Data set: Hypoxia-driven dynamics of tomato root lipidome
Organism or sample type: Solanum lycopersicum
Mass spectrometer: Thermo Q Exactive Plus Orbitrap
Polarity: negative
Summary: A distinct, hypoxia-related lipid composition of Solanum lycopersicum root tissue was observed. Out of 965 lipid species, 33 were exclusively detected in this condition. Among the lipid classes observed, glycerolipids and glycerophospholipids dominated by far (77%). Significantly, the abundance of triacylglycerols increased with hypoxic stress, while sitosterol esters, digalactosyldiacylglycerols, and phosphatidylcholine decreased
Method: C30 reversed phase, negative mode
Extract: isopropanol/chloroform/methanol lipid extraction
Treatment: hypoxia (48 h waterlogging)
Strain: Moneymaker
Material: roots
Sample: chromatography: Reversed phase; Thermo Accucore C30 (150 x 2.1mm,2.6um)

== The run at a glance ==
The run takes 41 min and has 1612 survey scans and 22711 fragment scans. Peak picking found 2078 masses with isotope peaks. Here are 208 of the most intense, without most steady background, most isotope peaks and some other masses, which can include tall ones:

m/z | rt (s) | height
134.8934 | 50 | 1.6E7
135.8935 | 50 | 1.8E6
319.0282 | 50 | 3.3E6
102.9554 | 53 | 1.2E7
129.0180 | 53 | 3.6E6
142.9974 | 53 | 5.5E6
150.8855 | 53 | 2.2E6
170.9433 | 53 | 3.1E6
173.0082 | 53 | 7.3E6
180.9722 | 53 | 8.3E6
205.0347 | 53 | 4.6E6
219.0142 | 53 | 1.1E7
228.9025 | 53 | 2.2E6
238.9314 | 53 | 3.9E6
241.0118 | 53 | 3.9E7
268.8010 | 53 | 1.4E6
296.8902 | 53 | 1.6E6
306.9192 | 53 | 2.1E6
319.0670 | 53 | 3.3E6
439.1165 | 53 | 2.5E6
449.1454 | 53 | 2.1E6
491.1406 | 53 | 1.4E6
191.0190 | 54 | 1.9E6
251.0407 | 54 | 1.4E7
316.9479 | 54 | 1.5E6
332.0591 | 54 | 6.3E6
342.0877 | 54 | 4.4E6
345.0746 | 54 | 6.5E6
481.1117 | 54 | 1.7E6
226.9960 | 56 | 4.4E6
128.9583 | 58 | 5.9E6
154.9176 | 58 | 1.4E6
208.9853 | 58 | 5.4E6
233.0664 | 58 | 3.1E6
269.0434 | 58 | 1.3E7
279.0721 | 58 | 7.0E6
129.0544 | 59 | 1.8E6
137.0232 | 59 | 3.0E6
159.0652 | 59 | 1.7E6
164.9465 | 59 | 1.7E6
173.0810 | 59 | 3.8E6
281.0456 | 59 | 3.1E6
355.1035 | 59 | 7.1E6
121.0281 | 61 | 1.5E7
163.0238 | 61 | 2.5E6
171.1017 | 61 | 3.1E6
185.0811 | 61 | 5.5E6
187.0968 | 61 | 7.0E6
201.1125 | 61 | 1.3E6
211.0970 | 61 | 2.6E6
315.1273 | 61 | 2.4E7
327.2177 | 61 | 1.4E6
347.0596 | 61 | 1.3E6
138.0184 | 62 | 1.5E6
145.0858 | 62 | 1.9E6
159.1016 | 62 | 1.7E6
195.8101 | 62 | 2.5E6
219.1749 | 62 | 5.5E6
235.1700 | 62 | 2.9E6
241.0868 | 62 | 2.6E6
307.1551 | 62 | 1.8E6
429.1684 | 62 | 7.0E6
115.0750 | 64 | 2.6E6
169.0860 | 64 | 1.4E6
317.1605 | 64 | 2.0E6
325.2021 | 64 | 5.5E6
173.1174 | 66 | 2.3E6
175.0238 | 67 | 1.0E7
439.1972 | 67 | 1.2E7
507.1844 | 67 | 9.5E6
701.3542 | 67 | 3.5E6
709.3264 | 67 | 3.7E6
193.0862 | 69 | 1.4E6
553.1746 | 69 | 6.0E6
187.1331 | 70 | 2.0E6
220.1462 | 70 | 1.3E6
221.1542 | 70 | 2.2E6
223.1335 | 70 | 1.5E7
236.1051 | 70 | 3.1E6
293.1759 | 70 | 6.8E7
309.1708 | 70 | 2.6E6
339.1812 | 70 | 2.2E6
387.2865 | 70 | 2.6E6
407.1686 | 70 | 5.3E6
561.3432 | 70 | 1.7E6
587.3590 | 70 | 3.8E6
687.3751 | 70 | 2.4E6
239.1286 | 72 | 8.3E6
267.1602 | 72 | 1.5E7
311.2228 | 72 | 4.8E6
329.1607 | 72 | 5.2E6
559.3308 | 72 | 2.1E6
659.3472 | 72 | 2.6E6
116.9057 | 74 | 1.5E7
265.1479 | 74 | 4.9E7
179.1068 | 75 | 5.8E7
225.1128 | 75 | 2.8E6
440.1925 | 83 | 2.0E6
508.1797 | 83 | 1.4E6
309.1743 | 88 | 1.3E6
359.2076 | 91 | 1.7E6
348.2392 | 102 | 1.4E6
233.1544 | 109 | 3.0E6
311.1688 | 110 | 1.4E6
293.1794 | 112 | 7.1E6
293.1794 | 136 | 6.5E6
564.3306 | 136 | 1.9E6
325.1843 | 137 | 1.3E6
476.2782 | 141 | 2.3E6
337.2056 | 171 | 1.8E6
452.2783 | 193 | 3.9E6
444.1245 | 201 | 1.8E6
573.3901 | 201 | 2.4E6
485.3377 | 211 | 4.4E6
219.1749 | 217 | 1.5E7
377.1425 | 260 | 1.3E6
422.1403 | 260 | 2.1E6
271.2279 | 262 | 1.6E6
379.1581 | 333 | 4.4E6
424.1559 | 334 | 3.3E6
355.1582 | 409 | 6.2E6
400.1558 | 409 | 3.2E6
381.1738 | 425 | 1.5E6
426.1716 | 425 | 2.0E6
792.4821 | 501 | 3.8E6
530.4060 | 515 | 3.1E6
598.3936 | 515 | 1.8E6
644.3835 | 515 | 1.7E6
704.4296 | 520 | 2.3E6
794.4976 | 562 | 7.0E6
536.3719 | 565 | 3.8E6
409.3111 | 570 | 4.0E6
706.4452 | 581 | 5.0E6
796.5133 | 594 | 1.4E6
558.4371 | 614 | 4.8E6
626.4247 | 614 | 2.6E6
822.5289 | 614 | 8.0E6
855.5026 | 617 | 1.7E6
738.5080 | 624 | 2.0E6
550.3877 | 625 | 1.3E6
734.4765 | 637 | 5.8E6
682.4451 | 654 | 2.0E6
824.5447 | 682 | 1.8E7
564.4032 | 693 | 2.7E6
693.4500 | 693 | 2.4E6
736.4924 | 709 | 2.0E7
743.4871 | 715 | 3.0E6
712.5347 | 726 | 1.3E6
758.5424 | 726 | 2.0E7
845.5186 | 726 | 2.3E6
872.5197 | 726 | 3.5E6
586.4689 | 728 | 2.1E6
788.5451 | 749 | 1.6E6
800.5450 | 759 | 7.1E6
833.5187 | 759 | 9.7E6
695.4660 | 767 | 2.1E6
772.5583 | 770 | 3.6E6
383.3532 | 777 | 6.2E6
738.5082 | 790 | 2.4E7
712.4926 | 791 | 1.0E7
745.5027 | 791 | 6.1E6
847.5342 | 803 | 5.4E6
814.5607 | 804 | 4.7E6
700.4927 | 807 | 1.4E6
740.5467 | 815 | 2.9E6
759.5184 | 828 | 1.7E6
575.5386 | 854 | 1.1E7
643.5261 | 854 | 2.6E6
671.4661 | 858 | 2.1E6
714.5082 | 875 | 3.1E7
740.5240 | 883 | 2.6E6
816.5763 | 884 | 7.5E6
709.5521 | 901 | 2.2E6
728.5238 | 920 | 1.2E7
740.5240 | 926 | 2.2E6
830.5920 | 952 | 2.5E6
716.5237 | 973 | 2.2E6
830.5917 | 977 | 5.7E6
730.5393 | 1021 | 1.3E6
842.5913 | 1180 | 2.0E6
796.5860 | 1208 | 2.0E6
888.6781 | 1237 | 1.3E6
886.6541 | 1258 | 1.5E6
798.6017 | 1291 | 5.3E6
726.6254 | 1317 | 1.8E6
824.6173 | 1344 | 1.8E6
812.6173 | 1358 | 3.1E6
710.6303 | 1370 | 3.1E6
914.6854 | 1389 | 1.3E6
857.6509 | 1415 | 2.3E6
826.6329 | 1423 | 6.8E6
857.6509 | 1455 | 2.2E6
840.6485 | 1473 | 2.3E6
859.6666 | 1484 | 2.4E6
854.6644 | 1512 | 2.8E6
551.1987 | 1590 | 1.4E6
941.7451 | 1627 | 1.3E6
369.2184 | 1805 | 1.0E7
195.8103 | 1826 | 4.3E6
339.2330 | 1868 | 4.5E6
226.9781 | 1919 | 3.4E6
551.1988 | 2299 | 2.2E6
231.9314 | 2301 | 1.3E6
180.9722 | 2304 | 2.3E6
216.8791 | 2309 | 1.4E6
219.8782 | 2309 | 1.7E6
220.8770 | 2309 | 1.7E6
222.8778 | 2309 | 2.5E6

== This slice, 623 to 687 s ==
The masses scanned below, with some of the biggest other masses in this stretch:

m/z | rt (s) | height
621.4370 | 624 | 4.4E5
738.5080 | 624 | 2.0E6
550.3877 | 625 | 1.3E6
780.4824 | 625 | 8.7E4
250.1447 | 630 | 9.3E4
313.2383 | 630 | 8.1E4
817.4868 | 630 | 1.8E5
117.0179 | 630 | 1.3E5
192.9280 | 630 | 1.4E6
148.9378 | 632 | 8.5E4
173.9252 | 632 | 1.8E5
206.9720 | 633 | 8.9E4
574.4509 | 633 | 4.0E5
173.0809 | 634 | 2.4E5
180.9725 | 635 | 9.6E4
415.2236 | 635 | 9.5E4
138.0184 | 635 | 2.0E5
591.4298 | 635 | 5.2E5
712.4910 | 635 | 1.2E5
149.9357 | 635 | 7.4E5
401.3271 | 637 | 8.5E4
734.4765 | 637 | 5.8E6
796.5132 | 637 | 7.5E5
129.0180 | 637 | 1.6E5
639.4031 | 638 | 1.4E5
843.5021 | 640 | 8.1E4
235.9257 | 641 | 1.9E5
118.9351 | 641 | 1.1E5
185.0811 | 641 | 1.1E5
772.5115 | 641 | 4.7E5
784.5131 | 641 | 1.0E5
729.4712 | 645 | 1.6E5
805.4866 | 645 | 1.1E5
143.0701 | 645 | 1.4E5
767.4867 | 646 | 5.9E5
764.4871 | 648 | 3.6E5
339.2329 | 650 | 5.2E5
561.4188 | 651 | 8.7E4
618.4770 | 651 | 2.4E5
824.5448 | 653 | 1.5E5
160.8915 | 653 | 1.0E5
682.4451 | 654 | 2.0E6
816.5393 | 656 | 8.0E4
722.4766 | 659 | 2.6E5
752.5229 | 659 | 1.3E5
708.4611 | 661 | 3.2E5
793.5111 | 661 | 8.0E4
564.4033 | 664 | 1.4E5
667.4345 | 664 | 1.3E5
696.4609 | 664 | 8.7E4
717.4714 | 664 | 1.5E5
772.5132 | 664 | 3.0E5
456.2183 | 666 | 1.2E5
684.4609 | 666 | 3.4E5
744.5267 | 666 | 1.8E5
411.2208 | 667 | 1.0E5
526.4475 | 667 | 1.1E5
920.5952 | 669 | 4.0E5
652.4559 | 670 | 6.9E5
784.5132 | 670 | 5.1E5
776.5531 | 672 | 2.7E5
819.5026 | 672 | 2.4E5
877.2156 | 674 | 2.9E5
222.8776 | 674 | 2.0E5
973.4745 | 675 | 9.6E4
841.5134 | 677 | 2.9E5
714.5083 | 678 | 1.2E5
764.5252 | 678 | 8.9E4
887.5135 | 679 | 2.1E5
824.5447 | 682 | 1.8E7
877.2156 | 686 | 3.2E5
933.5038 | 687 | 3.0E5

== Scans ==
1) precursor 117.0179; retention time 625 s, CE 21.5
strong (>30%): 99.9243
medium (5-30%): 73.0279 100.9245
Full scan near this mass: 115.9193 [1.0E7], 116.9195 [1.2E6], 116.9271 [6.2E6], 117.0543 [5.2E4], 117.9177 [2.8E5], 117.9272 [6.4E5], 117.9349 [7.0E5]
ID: Likely inorganic or metal-containing ion. The spectrum may be mixed.

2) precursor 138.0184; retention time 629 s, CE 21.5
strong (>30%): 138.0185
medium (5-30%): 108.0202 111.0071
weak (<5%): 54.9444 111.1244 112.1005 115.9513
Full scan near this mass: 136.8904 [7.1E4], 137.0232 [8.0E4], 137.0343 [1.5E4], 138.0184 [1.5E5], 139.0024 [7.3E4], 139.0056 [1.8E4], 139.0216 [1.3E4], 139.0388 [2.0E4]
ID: Likely inorganic or metal-containing ion. A better scan would help confirm this.

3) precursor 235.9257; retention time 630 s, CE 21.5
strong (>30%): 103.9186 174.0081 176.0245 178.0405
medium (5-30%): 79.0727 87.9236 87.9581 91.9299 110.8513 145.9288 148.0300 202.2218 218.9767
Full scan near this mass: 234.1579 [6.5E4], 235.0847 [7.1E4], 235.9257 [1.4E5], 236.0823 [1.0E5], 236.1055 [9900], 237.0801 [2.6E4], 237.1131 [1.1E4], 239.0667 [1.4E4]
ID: Likely inorganic or metal-containing ion. A better scan would help confirm this.

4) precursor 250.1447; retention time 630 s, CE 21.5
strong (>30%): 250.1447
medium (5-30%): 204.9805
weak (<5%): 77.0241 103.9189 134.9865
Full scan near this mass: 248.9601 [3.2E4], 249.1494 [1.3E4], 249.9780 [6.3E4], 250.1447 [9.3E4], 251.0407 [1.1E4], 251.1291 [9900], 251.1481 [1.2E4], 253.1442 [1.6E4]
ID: Likely inorganic or metal-containing ion. A better scan would help confirm this.

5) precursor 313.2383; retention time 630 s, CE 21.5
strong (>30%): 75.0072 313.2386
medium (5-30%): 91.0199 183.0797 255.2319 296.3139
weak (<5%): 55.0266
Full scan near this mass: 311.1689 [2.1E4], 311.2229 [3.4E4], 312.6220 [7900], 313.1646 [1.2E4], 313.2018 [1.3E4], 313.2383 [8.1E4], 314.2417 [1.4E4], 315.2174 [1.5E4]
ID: Likely formula C18H34O4 ([M-H]-, ion C18H33O4-). Much of the strong signal is not assigned to this ion.

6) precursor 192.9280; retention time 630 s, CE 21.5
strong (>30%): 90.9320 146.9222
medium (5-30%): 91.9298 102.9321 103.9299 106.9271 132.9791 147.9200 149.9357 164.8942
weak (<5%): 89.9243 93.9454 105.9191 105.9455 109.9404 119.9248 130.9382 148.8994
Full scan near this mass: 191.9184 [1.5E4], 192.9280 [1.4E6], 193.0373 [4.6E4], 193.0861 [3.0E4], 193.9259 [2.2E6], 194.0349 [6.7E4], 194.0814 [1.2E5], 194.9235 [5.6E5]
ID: Likely inorganic or metal-containing ion.

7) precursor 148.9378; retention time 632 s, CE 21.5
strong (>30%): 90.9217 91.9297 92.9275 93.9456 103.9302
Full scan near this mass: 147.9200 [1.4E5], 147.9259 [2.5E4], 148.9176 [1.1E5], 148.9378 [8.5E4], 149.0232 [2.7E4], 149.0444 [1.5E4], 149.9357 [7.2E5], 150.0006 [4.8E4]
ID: Likely inorganic or metal-containing ion. The spectrum may be mixed.

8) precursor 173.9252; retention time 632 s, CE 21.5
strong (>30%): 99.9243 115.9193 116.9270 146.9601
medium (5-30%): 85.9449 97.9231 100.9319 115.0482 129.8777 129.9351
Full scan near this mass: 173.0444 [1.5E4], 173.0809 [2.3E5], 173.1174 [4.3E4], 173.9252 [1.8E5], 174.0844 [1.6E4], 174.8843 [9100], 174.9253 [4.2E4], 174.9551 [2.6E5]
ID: Likely inorganic or metal-containing ion.

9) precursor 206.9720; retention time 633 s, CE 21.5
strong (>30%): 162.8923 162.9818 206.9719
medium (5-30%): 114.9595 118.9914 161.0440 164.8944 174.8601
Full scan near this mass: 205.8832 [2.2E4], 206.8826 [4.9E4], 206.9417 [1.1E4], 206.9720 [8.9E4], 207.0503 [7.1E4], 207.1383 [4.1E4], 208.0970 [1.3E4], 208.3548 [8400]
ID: Likely inorganic or metal-containing ion. The spectrum may be mixed.

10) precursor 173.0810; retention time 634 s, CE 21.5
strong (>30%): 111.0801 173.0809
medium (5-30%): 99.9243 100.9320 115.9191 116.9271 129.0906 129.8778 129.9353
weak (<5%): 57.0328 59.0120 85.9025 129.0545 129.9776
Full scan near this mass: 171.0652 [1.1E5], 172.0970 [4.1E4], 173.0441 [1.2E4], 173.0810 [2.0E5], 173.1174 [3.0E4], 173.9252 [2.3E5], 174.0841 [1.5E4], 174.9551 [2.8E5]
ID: Likely inorganic or metal-containing ion. A better scan would help confirm this.

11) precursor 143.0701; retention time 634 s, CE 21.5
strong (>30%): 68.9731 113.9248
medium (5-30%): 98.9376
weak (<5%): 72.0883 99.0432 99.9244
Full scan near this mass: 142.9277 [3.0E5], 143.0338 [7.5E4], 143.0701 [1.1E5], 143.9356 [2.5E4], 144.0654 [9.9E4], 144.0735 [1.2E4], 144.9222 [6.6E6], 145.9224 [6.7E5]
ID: Likely inorganic or metal-containing ion. A better scan would help confirm this. The spectrum may be mixed.

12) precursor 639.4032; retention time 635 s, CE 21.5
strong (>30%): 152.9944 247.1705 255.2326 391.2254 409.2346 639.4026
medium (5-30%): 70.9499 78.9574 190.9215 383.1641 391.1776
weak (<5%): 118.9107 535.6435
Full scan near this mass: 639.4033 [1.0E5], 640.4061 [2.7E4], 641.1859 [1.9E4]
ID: phosphatidic acid; PA 16:0_16:4; C35H61O8P; [M-H]-.
Peak assignments:
247.1705 C16H23O2-
255.2326 C16H31O2-
391.2254 C19H36O6P-
639.4026 C35H60O8P- precursor

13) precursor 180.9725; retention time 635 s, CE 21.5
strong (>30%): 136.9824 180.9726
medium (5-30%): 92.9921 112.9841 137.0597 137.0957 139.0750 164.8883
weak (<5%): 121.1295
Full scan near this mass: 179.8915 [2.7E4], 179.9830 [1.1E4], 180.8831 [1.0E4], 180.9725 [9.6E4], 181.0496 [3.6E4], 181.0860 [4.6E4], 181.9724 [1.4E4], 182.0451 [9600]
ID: Likely inorganic or metal-containing ion.

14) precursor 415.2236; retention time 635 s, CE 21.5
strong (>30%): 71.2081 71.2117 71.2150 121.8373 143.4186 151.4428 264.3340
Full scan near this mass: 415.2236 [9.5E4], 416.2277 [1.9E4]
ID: Best ion formula, uncertain: C23H31N2O5-. Another ion of the same compound would help confirm this. Much of the strong signal is not assigned to this ion.

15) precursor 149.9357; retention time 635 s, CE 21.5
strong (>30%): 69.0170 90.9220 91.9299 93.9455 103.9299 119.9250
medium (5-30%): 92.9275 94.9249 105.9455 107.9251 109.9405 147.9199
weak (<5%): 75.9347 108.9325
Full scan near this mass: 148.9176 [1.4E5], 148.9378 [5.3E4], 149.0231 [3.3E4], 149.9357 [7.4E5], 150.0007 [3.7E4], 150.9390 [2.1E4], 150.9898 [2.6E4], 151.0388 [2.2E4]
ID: Likely inorganic or metal-containing ion.

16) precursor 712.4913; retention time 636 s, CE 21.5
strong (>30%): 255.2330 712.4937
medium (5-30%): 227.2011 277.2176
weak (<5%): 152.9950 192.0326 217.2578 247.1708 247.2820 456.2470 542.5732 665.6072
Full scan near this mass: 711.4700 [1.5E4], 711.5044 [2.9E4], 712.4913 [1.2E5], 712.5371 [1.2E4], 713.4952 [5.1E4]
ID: Likely formula C39H72NO8P ([M-H]-, ion C39H71NO8P-). Class: Glycerophospholipids.
Peak assignments:
152.9950 C3H6O5P-
227.2011 C14H27O2-
247.1708 C16H23O2-
255.2330 C16H31O2-
277.2176 C18H29O2-
712.4937 C39H71NO8P- precursor

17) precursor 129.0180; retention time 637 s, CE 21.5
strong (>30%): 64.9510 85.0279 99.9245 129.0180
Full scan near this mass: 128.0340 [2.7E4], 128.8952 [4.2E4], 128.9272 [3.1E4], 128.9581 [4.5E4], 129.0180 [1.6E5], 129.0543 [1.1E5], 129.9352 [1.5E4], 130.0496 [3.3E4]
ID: Likely inorganic or metal-containing ion. A better scan would help confirm this. The spectrum may be mixed.

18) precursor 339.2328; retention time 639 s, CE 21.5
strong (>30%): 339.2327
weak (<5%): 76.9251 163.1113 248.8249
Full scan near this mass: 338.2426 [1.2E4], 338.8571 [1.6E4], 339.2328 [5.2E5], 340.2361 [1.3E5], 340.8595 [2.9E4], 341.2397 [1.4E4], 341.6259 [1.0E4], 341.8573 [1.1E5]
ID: Best ion formula, uncertain: C23H31O2-.

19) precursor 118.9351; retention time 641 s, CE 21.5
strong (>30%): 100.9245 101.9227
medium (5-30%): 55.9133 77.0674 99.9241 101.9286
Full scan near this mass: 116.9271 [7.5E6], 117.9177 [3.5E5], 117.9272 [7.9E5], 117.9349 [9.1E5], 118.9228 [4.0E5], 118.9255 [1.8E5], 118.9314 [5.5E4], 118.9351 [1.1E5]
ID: Likely inorganic or metal-containing ion. The spectrum may be mixed.

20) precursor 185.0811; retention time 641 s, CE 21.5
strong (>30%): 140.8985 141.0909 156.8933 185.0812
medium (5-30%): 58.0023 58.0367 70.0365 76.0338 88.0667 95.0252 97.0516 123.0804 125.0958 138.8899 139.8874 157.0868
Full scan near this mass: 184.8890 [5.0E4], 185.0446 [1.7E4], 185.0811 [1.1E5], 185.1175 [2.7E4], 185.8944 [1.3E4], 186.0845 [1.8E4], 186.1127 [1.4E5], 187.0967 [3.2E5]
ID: Precursor loses CO2 to 141.0909.

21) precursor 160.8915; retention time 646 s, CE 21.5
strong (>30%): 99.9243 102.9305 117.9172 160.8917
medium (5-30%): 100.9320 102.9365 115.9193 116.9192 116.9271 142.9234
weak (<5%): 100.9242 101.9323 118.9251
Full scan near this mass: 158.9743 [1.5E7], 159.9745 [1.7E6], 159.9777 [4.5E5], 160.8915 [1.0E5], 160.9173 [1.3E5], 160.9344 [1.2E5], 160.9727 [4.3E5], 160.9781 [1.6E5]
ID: Likely inorganic or metal-containing ion. The spectrum may be mixed.

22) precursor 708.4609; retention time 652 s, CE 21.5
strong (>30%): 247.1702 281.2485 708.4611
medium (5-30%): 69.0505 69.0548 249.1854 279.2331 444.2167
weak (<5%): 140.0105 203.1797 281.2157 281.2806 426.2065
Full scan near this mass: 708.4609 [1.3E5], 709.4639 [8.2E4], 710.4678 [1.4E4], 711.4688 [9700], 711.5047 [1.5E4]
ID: [M-H]- of PE 16:4_18:1, C39H68NO8P (rule-based lipid annotation).
Peak assignments:
247.1702 C16H23O2-
249.1854 C16H25O2-
279.2331 C18H31O2-
281.2485 C18H33O2-
444.2167 C21H35NO7P-
708.4611 C39H67NO8P- precursor

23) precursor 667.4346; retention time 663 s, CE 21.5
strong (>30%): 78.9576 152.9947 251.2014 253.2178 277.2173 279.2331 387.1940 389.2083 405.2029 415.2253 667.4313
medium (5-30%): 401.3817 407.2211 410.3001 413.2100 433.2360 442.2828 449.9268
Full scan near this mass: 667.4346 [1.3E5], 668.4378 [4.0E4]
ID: [M-H]- of PA 34:4, C37H65O8P (rule-based lipid annotation).
Peak assignments:
251.2014 C16H27O2-
253.2178 C16H29O2-
277.2173 C18H29O2-
279.2331 C18H31O2-
387.1940 C19H32O6P-
407.2211 C19H36O7P-
413.2100 C21H34O6P-
415.2253 C21H36O6P-
433.2360 C21H38O7P-
667.4313 C37H64O8P- precursor

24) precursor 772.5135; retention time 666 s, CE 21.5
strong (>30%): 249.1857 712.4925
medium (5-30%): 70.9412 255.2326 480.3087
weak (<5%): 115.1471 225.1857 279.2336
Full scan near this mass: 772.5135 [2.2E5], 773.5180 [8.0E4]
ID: Fragments are those of a phosphatidylcholine. Mass fits PC 16:0_16:3, C40H74NO8P, as [M+HCOO]-.
Peak assignments:
249.1857 C16H25O2-
255.2326 C16H31O2-
279.2336 C18H31O2-
480.3087 C23H47NO7P-
712.4925 C39H71NO8P- loss of C2H4O2

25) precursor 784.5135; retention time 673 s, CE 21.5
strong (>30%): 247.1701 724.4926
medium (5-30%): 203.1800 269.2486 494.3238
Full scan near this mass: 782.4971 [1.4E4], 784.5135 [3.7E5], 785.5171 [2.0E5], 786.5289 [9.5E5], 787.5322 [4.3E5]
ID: Level 3: PC 16:4_17:0 | C41H74NO8P | [M+HCOO]-.
Peak assignments:
203.1800 C15H23-
247.1701 C16H23O2-
269.2486 C17H33O2-
494.3238 C24H49NO7P-
724.4926 C40H71NO8P- loss of C2H4O2

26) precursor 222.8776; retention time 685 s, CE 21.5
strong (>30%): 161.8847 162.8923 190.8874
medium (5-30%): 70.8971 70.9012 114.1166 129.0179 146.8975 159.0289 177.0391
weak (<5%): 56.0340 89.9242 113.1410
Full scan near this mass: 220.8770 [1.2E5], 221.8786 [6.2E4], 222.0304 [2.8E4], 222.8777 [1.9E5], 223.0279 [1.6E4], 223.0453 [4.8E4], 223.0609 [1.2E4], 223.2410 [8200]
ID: Likely inorganic or metal-containing ion.

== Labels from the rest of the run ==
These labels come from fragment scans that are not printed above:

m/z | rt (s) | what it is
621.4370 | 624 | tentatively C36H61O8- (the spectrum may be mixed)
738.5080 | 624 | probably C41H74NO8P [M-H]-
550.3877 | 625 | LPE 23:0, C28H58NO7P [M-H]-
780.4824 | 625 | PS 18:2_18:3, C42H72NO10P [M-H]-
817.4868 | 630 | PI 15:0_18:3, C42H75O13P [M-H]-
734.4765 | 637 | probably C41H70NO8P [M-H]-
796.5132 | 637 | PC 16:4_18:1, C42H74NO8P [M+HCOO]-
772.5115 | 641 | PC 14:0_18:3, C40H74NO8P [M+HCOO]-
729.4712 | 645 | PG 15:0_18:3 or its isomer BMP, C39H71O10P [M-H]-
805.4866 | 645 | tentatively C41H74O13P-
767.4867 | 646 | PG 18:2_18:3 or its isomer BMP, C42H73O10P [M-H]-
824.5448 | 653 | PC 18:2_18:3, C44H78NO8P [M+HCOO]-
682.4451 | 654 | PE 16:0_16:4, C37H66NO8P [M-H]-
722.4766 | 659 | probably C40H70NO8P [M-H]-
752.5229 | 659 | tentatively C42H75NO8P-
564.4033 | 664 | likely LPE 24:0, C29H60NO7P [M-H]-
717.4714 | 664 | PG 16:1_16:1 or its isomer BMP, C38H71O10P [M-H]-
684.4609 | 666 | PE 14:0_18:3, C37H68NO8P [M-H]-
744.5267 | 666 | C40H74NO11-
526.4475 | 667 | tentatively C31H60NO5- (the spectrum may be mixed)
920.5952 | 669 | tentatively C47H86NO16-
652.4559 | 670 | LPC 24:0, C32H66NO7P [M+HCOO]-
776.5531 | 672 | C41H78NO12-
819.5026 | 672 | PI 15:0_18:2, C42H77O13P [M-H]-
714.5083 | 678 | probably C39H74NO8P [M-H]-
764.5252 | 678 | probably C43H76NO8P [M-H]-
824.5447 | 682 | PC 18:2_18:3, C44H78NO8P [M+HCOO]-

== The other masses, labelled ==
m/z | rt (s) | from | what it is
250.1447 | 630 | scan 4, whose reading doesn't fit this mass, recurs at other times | unassigned (perhaps background, or a peak's tail)
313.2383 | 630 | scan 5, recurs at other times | probably C18H34O4 [M-H]- (the spectrum may be mixed) (perhaps background, or a peak's tail)
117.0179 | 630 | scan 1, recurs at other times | probably an inorganic or metal-containing ion (perhaps background, or a peak's tail)
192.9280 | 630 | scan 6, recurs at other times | probably an inorganic or metal-containing ion (perhaps background, or a peak's tail)
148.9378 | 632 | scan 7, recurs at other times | probably an inorganic or metal-containing ion (perhaps background, or a peak's tail)
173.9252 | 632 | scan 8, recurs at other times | probably an inorganic or metal-containing ion (perhaps background, or a peak's tail)
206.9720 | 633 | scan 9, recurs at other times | probably an inorganic or metal-containing ion (perhaps background, or a peak's tail)
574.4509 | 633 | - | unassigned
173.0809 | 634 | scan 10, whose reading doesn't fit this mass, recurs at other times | unassigned (perhaps background, or a peak's tail)
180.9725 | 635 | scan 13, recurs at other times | probably an inorganic or metal-containing ion (perhaps background, or a peak's tail)
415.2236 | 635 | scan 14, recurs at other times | tentatively C23H31N2O5- (the spectrum may be mixed) (perhaps background, or a peak's tail)
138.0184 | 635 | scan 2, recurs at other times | probably an inorganic or metal-containing ion (perhaps background, or a peak's tail)
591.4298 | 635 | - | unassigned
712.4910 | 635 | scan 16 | probably C39H72NO8P [M-H]-
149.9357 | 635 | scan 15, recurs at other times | probably an inorganic or metal-containing ion (perhaps background, or a peak's tail)
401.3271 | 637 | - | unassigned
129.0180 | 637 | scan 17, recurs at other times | probably an inorganic or metal-containing ion (perhaps background, or a peak's tail)
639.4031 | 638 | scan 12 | PA 16:0_16:4, C35H61O8P [M-H]-
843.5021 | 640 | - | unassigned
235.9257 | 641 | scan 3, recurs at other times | probably an inorganic or metal-containing ion (perhaps background, or a peak's tail)
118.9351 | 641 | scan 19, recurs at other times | probably an inorganic or metal-containing ion (perhaps background, or a peak's tail)
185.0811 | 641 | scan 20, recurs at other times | unassigned (perhaps background, or a peak's tail)
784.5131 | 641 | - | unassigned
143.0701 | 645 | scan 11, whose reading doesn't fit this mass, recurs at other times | unassigned (perhaps background, or a peak's tail)
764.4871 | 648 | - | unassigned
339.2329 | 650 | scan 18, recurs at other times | tentatively C23H31O2- (perhaps background, or a peak's tail)
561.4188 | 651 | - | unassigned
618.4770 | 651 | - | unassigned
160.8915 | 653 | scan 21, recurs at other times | probably an inorganic or metal-containing ion (perhaps background, or a peak's tail)
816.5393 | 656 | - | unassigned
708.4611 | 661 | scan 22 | PE 16:4_18:1, C39H68NO8P [M-H]-
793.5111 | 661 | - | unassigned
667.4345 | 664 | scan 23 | PA 34:4, C37H65O8P [M-H]-
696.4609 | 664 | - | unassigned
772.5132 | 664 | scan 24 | PC 16:0_16:3, C40H74NO8P [M+HCOO]-
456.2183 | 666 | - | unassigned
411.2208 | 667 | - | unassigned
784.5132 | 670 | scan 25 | PC 16:4_17:0, C41H74NO8P [M+HCOO]-
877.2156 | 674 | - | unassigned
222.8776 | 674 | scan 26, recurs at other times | probably an inorganic or metal-containing ion (perhaps background, or a peak's tail)
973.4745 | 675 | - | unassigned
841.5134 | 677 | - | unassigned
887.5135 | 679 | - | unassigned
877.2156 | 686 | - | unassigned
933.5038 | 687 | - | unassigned